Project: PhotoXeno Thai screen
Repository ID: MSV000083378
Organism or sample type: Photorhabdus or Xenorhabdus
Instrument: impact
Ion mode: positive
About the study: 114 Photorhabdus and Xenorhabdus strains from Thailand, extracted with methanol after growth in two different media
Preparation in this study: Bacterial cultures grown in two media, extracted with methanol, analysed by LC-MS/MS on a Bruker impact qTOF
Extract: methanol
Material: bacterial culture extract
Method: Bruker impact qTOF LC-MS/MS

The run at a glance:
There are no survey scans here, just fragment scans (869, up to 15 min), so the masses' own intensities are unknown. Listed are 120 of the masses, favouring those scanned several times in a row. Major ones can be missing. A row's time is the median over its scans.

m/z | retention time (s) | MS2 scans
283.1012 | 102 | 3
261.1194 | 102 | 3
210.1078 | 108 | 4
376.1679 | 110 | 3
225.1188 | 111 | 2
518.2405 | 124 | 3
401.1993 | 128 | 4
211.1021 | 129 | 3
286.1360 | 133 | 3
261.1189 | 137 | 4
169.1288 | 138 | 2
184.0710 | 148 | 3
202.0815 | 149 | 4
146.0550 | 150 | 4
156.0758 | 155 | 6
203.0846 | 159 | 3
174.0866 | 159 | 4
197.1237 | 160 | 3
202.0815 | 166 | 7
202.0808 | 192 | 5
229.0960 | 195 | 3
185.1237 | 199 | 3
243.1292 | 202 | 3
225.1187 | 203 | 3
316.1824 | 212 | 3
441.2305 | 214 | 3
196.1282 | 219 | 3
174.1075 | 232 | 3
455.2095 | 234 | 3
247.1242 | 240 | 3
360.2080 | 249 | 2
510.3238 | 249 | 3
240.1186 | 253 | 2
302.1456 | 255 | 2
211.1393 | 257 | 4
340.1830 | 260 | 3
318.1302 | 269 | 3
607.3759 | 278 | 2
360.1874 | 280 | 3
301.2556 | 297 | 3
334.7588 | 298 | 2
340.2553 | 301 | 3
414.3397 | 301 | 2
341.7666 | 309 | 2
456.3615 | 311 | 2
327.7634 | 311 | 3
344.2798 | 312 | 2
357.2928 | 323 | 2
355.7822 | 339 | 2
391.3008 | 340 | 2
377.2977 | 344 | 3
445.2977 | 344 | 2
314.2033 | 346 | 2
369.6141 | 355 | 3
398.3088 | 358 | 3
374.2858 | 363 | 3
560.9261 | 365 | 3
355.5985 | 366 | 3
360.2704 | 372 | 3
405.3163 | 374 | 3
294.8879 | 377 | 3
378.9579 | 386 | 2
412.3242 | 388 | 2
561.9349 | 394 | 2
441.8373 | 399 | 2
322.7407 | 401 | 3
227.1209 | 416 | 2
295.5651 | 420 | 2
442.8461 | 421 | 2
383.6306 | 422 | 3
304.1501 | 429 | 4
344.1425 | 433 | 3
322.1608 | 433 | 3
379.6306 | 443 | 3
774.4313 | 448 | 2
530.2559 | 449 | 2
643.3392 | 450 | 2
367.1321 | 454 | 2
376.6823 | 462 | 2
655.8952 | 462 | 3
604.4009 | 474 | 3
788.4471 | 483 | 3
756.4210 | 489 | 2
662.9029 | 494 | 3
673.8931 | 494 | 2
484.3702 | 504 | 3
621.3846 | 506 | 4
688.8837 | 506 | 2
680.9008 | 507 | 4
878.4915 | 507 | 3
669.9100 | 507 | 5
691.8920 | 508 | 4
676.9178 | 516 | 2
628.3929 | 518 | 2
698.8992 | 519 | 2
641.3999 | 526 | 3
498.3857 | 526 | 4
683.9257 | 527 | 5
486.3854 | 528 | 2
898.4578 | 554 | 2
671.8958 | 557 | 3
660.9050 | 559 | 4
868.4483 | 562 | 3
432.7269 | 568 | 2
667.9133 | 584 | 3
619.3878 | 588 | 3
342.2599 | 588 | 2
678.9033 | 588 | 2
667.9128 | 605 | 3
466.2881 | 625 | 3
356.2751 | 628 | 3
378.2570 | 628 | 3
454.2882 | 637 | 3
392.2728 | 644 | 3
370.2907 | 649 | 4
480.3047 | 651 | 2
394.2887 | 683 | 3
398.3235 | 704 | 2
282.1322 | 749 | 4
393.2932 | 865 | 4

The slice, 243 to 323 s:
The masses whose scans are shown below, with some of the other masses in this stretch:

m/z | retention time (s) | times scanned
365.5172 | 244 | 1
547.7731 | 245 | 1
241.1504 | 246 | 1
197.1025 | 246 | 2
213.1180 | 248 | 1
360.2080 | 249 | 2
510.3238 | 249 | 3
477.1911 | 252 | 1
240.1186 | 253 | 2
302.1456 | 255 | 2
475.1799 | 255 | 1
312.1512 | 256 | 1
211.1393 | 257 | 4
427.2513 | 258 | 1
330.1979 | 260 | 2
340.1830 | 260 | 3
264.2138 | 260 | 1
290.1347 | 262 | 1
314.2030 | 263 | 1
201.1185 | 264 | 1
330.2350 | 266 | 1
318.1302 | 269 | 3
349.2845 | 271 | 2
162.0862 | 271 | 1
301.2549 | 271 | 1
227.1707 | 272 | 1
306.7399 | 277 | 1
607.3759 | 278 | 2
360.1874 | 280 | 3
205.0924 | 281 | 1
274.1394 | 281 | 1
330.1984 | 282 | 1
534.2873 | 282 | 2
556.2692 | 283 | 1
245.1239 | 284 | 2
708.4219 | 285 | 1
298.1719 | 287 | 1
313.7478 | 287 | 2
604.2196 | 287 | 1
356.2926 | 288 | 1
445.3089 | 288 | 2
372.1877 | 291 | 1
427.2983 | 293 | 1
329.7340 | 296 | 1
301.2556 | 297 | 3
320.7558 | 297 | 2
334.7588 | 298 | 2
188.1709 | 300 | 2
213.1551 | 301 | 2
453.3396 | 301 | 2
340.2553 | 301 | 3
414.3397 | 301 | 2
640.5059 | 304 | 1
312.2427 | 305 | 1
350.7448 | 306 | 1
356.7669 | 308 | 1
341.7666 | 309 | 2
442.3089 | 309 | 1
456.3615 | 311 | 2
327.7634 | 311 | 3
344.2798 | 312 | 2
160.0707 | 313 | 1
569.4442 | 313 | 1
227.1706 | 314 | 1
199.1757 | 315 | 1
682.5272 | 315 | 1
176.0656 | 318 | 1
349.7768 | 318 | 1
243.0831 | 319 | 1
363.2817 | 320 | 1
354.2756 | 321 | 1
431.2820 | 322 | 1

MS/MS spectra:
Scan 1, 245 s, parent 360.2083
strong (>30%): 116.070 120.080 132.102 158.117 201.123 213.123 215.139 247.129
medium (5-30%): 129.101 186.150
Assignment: Ion formula probably C16H30N3O6+. This spectrum alone may not be enough to confirm it. Estimated probability 0.61.
Peak assignments: 116.070 = C5H10NO2+; 120.080 = C8H10N+; 132.102 = C6H14NO2+; 158.117 = C8H16NO2+; 186.150 = C10H20NO2+; 201.123 = C9H17N2O3+; 213.123 = C10H17N2O3+; 215.139 = C10H19N2O3+

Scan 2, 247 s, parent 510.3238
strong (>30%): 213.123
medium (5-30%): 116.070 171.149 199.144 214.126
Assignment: Likely CC(C)C(N)C(=O)NC(C(=O)NC(C(=O)N1CCCC1C(=O)N1CCCC1C(=O)O)C(C)C)C(C)C or a close isomer (C25H43N5O6, [M+H]+). Estimated probability 0.78.
Peak assignments: 116.070 = C5H10NO2+; 171.149 = C9H19N2O+; 199.144 = C10H19N2O2+; 213.123 = C10H17N2O3+

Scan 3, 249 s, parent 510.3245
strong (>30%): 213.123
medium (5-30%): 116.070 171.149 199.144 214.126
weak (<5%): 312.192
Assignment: Likely CC(C)C(N)C(=O)NC(C(=O)NC(C(=O)N1CCCC1C(=O)N1CCCC1C(=O)O)C(C)C)C(C)C or a close isomer (C25H43N5O6, [M+H]+). Estimated probability 0.78.
Peak assignments: 116.070 = C5H10NO2+; 171.149 = C9H19N2O+; 199.144 = C10H19N2O2+; 213.123 = C10H17N2O3+; 312.192 = C15H26N3O4+

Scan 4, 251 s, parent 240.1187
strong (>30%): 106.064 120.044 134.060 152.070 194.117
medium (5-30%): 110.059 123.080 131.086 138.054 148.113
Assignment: C12H18NO4+; most likely C12H17NO4 as [M+H]+. No structure assigned. This scan alone may not settle the call. Estimated probability 0.76.
Peak assignments: 106.064 = C7H8N+; 110.059 = C6H8NO+; 120.044 = C7H6NO+; 123.080 = C8H11O+; 131.086 = C10H11+; 134.060 = C8H8NO+; 138.054 = C7H8NO2+; 148.113 = C10H14N+ (C2H4O4 lost); 152.070 = C8H10NO2+ (C4H8O2 lost); 194.117 = C11H16NO2+ (CH2O2 lost)
Structure candidates for C12H17NO4 [M+H]+, most likely first: 11% CC1=C(C(=O)O)C(C(C)C)C(C(=O)O)=C(C)N1; 7% CCCC1C(C(=O)O)=C(C)NC(C)=C1C(=O)O; 82% none of these

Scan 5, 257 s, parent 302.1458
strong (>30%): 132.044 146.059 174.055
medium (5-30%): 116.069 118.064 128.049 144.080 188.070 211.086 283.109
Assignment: [M+H]+ of C16H19N3O3; a weak lead is trp-pro, NC(Cc1c[nH]c2ccccc12)C(=O)N1CCCC1C(=O)O or something close to it. This scan alone may not settle the call. Estimated probability 0.66.
Peak assignments: 116.069 = C5H10NO2+; 118.064 = C8H8N+; 128.049 = C9H6N+; 132.044 = C8H6NO+; 144.080 = C10H10N+; 146.059 = C9H8NO+; 174.055 = C10H8NO2+; 188.070 = C11H10NO2+; 211.086 = C13H11N2O+ (C3H9NO2 lost)

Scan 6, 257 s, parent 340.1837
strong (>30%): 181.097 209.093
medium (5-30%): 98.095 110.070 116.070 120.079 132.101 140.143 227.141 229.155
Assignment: Candidate ion formulas, none certain: C16H26N3O5+ 0.16. Small ions: 140.143 C9H18N+, 116.070 C5H10NO2+, 98.095 C6H12N+.

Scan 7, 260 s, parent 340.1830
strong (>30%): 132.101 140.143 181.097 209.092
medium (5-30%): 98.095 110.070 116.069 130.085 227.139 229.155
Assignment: C16H26N3O5+; most likely C16H25N3O5 as [M+H]+. No structure assigned. This scan alone may not settle the call. Estimated probability 0.77.
Peak assignments: 98.095 = C6H12N+; 110.070 = C5H8N3+; 116.069 = C5H10NO2+; 130.085 = C6H12NO2+; 132.101 = C6H14NO2+; 140.143 = C9H18N+; 181.097 = C9H13N2O2+; 227.139 = C11H19N2O3+; 229.155 = C11H21N2O3+

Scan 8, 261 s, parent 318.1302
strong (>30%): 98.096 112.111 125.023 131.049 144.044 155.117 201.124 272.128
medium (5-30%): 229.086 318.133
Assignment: Ion formula probably C17H20NO5+. This scan alone may not settle the call. Estimated probability 0.72.
Peak assignments: 98.096 = C6H12N+; 112.111 = C7H14N+; 125.023 = C6H5O3+; 131.049 = C9H7O+; 144.044 = C9H6NO+; 201.124 = C14H17O+; 229.086 = C14H13O3+ (C3H7NO2 lost); 272.128 = C16H18NO3+ (CH2O2 lost); 318.133 = C17H20NO5+ (precursor)

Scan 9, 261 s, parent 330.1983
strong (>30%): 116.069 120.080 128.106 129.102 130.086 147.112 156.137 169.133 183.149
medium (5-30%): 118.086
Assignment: Ion formula probably C15H28N3O5+. This scan alone may not settle the call. Estimated probability 0.73.
Peak assignments: 116.069 = C5H10NO2+; 118.086 = C5H12NO2+; 120.080 = C8H10N+; 128.106 = C7H14NO+; 130.086 = C6H12NO2+; 147.112 = C6H15N2O2+; 156.137 = C9H18NO+; 169.133 = C9H17N2O+; 183.149 = C10H19N2O+

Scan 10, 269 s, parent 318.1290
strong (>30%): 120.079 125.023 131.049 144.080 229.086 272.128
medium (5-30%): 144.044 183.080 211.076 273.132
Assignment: Probably not a sample metabolite as such: calcium adduct ion, CaC17H26OS+. Estimated probability 0.57.

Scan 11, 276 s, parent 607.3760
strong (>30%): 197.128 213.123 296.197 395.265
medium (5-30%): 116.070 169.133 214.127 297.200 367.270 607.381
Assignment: [M+H]+ of C30H50N6O7; a weak lead is CC(C)C(NC(=O)C1CCCN1)C(=O)NC(C(=O)NC(C(=O)N1CCCC1C(=O)N1CCCC1C(=O)O)C(C)C)C(C)C or something close to it. Estimated probability 0.65.
Peak assignments: 116.070 = C5H10NO2+; 169.133 = C9H17N2O+; 197.128 = C10H17N2O2+; 213.123 = C10H17N2O3+; 607.381 = C30H51N6O7+ (precursor)

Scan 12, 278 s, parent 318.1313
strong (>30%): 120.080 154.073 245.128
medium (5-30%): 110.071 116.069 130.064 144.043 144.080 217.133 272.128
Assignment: Ion formula probably C17H20NO5+. This scan alone may not settle the call. Estimated probability 0.72.
Peak assignments: 116.069 = C5H10NO2+; 120.080 = C8H10N+; 130.064 = C9H8N+; 144.043 = C9H6NO+; 144.080 = C10H10N+; 272.128 = C16H18NO3+ (CH2O2 lost)

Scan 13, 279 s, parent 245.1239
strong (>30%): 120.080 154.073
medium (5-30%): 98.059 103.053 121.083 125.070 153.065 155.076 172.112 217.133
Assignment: Likely cyclo(L-Phe-D-Pro), O=C1NC(Cc2ccccc2)C(=O)N2CCCC12 or a close isomer (C14H16N2O2, [M+H]+). Estimated probability 0.84.
Peak assignments: 98.059 = C5H8NO+; 103.053 = C8H7+; 120.080 = C8H10N+; 125.070 = C6H9N2O+; 153.065 = C7H9N2O2+ (C7H8 lost); 172.112 = C12H14N+ (C2H3NO2 lost); 217.133 = C13H17N2O+ (CO lost)

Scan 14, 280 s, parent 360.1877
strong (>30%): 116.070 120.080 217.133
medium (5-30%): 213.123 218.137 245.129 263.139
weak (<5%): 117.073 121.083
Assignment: [M+H]+ of C19H25N3O4; a weak lead is Pro-Phe-Pro, O=C(NC(Cc1ccccc1)C(=O)N1CCCC1C(=O)O)C1CCCN1 or something close to it. Estimated probability 0.58.
Peak assignments: 116.070 = C5H10NO2+; 120.080 = C8H10N+; 213.123 = C10H17N2O3+; 217.133 = C13H17N2O+; 245.129 = C14H17N2O2+; 263.139 = C14H19N2O3+ (C5H7NO lost)

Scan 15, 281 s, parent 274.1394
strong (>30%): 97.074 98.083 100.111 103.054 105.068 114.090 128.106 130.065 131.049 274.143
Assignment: Small ions: 100.111 C6H14N+.

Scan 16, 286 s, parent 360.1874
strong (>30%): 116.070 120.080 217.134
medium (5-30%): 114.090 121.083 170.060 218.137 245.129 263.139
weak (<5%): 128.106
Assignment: [M+H]+ of C19H25N3O4; a weak lead is Pro-Phe-Pro, O=C(NC(Cc1ccccc1)C(=O)N1CCCC1C(=O)O)C1CCCN1 or something close to it. Estimated probability 0.57. Class: Polypeptides.
Peak assignments: 114.090 = C6H12NO+; 116.070 = C5H10NO2+; 120.080 = C8H10N+; 128.106 = C7H14NO+; 170.060 = C11H8NO+; 217.134 = C13H17N2O+; 245.129 = C14H17N2O2+; 263.139 = C14H19N2O3+ (C5H7NO lost)

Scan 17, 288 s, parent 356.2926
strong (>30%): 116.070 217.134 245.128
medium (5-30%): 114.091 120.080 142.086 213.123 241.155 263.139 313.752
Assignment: Small ions: 116.070 C5H10NO2+.

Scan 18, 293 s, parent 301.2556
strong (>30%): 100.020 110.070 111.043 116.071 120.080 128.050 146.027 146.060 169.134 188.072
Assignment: No annotation.

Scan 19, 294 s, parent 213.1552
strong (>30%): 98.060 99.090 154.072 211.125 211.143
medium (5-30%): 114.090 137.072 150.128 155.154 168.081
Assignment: Unknown.

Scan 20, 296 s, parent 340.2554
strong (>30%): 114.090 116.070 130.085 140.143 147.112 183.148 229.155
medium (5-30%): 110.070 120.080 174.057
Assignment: Candidate ion formulas, none certain: C18H34N3O3+ 0.19. Small ions: 140.143 C9H18N+, 116.070 C5H10NO2+.

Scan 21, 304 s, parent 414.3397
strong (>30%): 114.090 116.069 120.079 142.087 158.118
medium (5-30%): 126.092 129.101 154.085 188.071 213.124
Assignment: Small ions: 116.069 C5H10NO2+.

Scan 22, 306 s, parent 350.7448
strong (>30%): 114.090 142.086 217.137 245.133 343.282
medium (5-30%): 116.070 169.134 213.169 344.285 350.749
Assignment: Small ions: 116.070 C5H10NO2+.

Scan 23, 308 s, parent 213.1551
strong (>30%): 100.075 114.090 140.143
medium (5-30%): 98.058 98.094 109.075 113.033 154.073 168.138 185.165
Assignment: Small ions: 140.143 C9H18N+.

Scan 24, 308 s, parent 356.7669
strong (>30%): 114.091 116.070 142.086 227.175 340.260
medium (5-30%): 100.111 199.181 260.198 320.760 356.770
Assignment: Small ions: 116.070 C5H10NO2+, 100.111 C6H14N+.

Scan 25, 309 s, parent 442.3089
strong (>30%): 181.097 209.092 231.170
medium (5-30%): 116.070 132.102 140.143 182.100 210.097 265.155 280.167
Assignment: Small ions: 140.143 C9H18N+, 116.070 C5H10NO2+.

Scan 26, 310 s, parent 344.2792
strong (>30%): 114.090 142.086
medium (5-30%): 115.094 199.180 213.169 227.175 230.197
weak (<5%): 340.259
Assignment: Candidate ion formulas, none certain: C19H38NO4+ 0.39.

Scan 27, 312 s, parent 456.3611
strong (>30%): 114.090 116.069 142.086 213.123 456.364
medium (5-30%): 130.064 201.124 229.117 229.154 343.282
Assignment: Small ions: 116.069 C5H10NO2+.

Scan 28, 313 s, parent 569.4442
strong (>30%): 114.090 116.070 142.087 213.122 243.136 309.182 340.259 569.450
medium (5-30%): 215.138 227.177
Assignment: Small ions: 142.087 C7H12NO2+, 116.070 C5H10NO2+.

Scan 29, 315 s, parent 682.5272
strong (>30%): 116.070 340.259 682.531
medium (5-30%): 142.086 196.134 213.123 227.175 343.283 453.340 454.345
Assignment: C34H68N9O5+; most likely C34H67N9O5 as [M+H]+. No structure assigned. Estimated probability 0.83. Class: Carboxylic acids and derivatives. This scan alone may not settle the call.
Peak assignments: 116.070 = C5H10NO2+; 142.086 = C7H12NO2+; 196.134 = C11H18NO2+; 213.123 = C10H17N2O3+; 453.340 = C24H45N4O4+; 682.531 = C34H68N9O5+ (precursor)

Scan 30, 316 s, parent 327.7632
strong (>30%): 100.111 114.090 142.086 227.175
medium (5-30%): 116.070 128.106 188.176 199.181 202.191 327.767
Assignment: Small ions: 116.070 C5H10NO2+, 100.111 C6H14N+.

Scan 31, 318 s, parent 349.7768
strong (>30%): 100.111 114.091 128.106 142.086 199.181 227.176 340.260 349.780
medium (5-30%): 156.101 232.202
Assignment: Small ions: 100.111 C6H14N+.

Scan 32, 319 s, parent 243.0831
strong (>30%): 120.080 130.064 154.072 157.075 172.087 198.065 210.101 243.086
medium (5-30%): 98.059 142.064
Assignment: Tentatively lumichrome, Cc1cc2nc3[nH]c(=O)[nH]c(=O)c3nc2cc1C (C12H10N4O2, [M+H]+). This scan alone may not settle the call. Estimated probability 0.56.
Peak assignments: 130.064 = C9H8N+; 142.064 = C10H8N+; 157.075 = C10H9N2+ (C2H2N2O2 lost); 172.087 = C10H10N3+ (C2HNO2 lost); 198.065 = C11H8N3O+ (CH3NO lost); 243.086 = C12H11N4O2+ (precursor)
Structure candidates for C12H10N4O2 [M+H]+, most likely first: 56% lumichrome, Cc1cc2nc3[nH]c(=O)[nH]c(=O)c3nc2cc1C; 44% none of these

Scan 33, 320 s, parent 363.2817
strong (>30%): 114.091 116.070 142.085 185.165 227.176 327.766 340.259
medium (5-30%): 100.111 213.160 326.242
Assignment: Small ions: 116.070 C5H10NO2+, 100.111 C6H14N+.

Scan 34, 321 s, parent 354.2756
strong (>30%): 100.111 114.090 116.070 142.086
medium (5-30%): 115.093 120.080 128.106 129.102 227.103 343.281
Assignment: Small ions: 116.070 C5H10NO2+, 100.111 C6H14N+.

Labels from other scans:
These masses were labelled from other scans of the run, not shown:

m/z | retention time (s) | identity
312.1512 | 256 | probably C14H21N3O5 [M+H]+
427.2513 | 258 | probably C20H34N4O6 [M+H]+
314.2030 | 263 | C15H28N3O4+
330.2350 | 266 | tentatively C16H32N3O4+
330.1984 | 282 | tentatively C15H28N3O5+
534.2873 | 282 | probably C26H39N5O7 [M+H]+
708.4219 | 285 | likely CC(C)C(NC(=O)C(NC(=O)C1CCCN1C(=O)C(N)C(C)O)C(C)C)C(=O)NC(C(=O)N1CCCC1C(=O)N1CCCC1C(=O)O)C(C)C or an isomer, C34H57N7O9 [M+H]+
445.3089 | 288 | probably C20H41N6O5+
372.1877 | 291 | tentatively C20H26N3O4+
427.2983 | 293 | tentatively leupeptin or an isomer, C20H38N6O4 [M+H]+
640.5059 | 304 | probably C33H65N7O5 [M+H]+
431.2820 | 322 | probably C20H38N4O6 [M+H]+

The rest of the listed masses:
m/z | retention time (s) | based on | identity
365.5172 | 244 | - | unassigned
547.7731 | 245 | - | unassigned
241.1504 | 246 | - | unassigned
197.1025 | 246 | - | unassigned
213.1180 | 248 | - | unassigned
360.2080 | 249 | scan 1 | tentatively C16H30N3O6+
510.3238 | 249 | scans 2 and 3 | likely CC(C)C(N)C(=O)NC(C(=O)NC(C(=O)N1CCCC1C(=O)N1CCCC1C(=O)O)C(C)C)C(C)C or an isomer, C25H43N5O6 [M+H]+
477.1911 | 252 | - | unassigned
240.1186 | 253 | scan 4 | probably C12H17NO4 [M+H]+
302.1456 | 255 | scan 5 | tentatively trp-pro or an isomer, C16H19N3O3 [M+H]+
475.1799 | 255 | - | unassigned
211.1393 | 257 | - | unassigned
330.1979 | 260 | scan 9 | tentatively C15H28N3O5+
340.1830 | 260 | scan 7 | probably C16H25N3O5 [M+H]+
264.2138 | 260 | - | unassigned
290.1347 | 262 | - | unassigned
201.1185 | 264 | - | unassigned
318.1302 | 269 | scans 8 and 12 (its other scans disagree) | tentatively C17H20NO5+
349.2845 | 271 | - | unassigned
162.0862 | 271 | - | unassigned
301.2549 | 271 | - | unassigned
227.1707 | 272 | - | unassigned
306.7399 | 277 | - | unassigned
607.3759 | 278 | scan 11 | tentatively CC(C)C(NC(=O)C1CCCN1)C(=O)NC(C(=O)NC(C(=O)N1CCCC1C(=O)N1CCCC1C(=O)O)C(C)C)C(C)C or an isomer, C30H50N6O7 [M+H]+
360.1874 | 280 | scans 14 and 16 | tentatively Pro-Phe-Pro or an isomer, C19H25N3O4 [M+H]+
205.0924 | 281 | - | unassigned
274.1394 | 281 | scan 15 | unassigned
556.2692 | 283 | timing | probably [M+Na]+ of the molecule that gives 534.2873 (C26H39N5O7)
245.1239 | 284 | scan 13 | likely cyclo(L-Phe-D-Pro) or an isomer, C14H16N2O2 [M+H]+
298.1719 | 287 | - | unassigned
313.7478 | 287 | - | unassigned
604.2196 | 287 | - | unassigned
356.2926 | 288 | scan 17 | unassigned
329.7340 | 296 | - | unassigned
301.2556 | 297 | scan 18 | unassigned
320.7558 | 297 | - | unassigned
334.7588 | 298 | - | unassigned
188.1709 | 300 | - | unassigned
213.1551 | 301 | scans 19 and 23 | unassigned
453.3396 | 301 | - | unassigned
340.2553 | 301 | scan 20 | unassigned
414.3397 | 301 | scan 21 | unassigned
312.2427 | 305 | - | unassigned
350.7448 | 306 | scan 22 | unassigned
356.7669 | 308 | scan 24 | unassigned
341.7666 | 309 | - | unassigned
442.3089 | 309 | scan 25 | unassigned
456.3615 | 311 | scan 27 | unassigned
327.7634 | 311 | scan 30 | unassigned
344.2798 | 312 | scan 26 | unassigned
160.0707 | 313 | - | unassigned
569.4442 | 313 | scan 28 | unassigned
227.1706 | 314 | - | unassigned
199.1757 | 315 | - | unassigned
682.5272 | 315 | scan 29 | probably C34H67N9O5 [M+H]+
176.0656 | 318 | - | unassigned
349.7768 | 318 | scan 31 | unassigned
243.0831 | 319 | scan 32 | tentatively lumichrome, C12H10N4O2 [M+H]+
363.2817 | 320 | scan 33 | unassigned
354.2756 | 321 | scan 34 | unassigned

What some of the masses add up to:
- At 282 s, 2 masses probably come from one molecule, C26H39N5O7: 534.2873 [M+H]+ and 556.2692 [M+Na]+.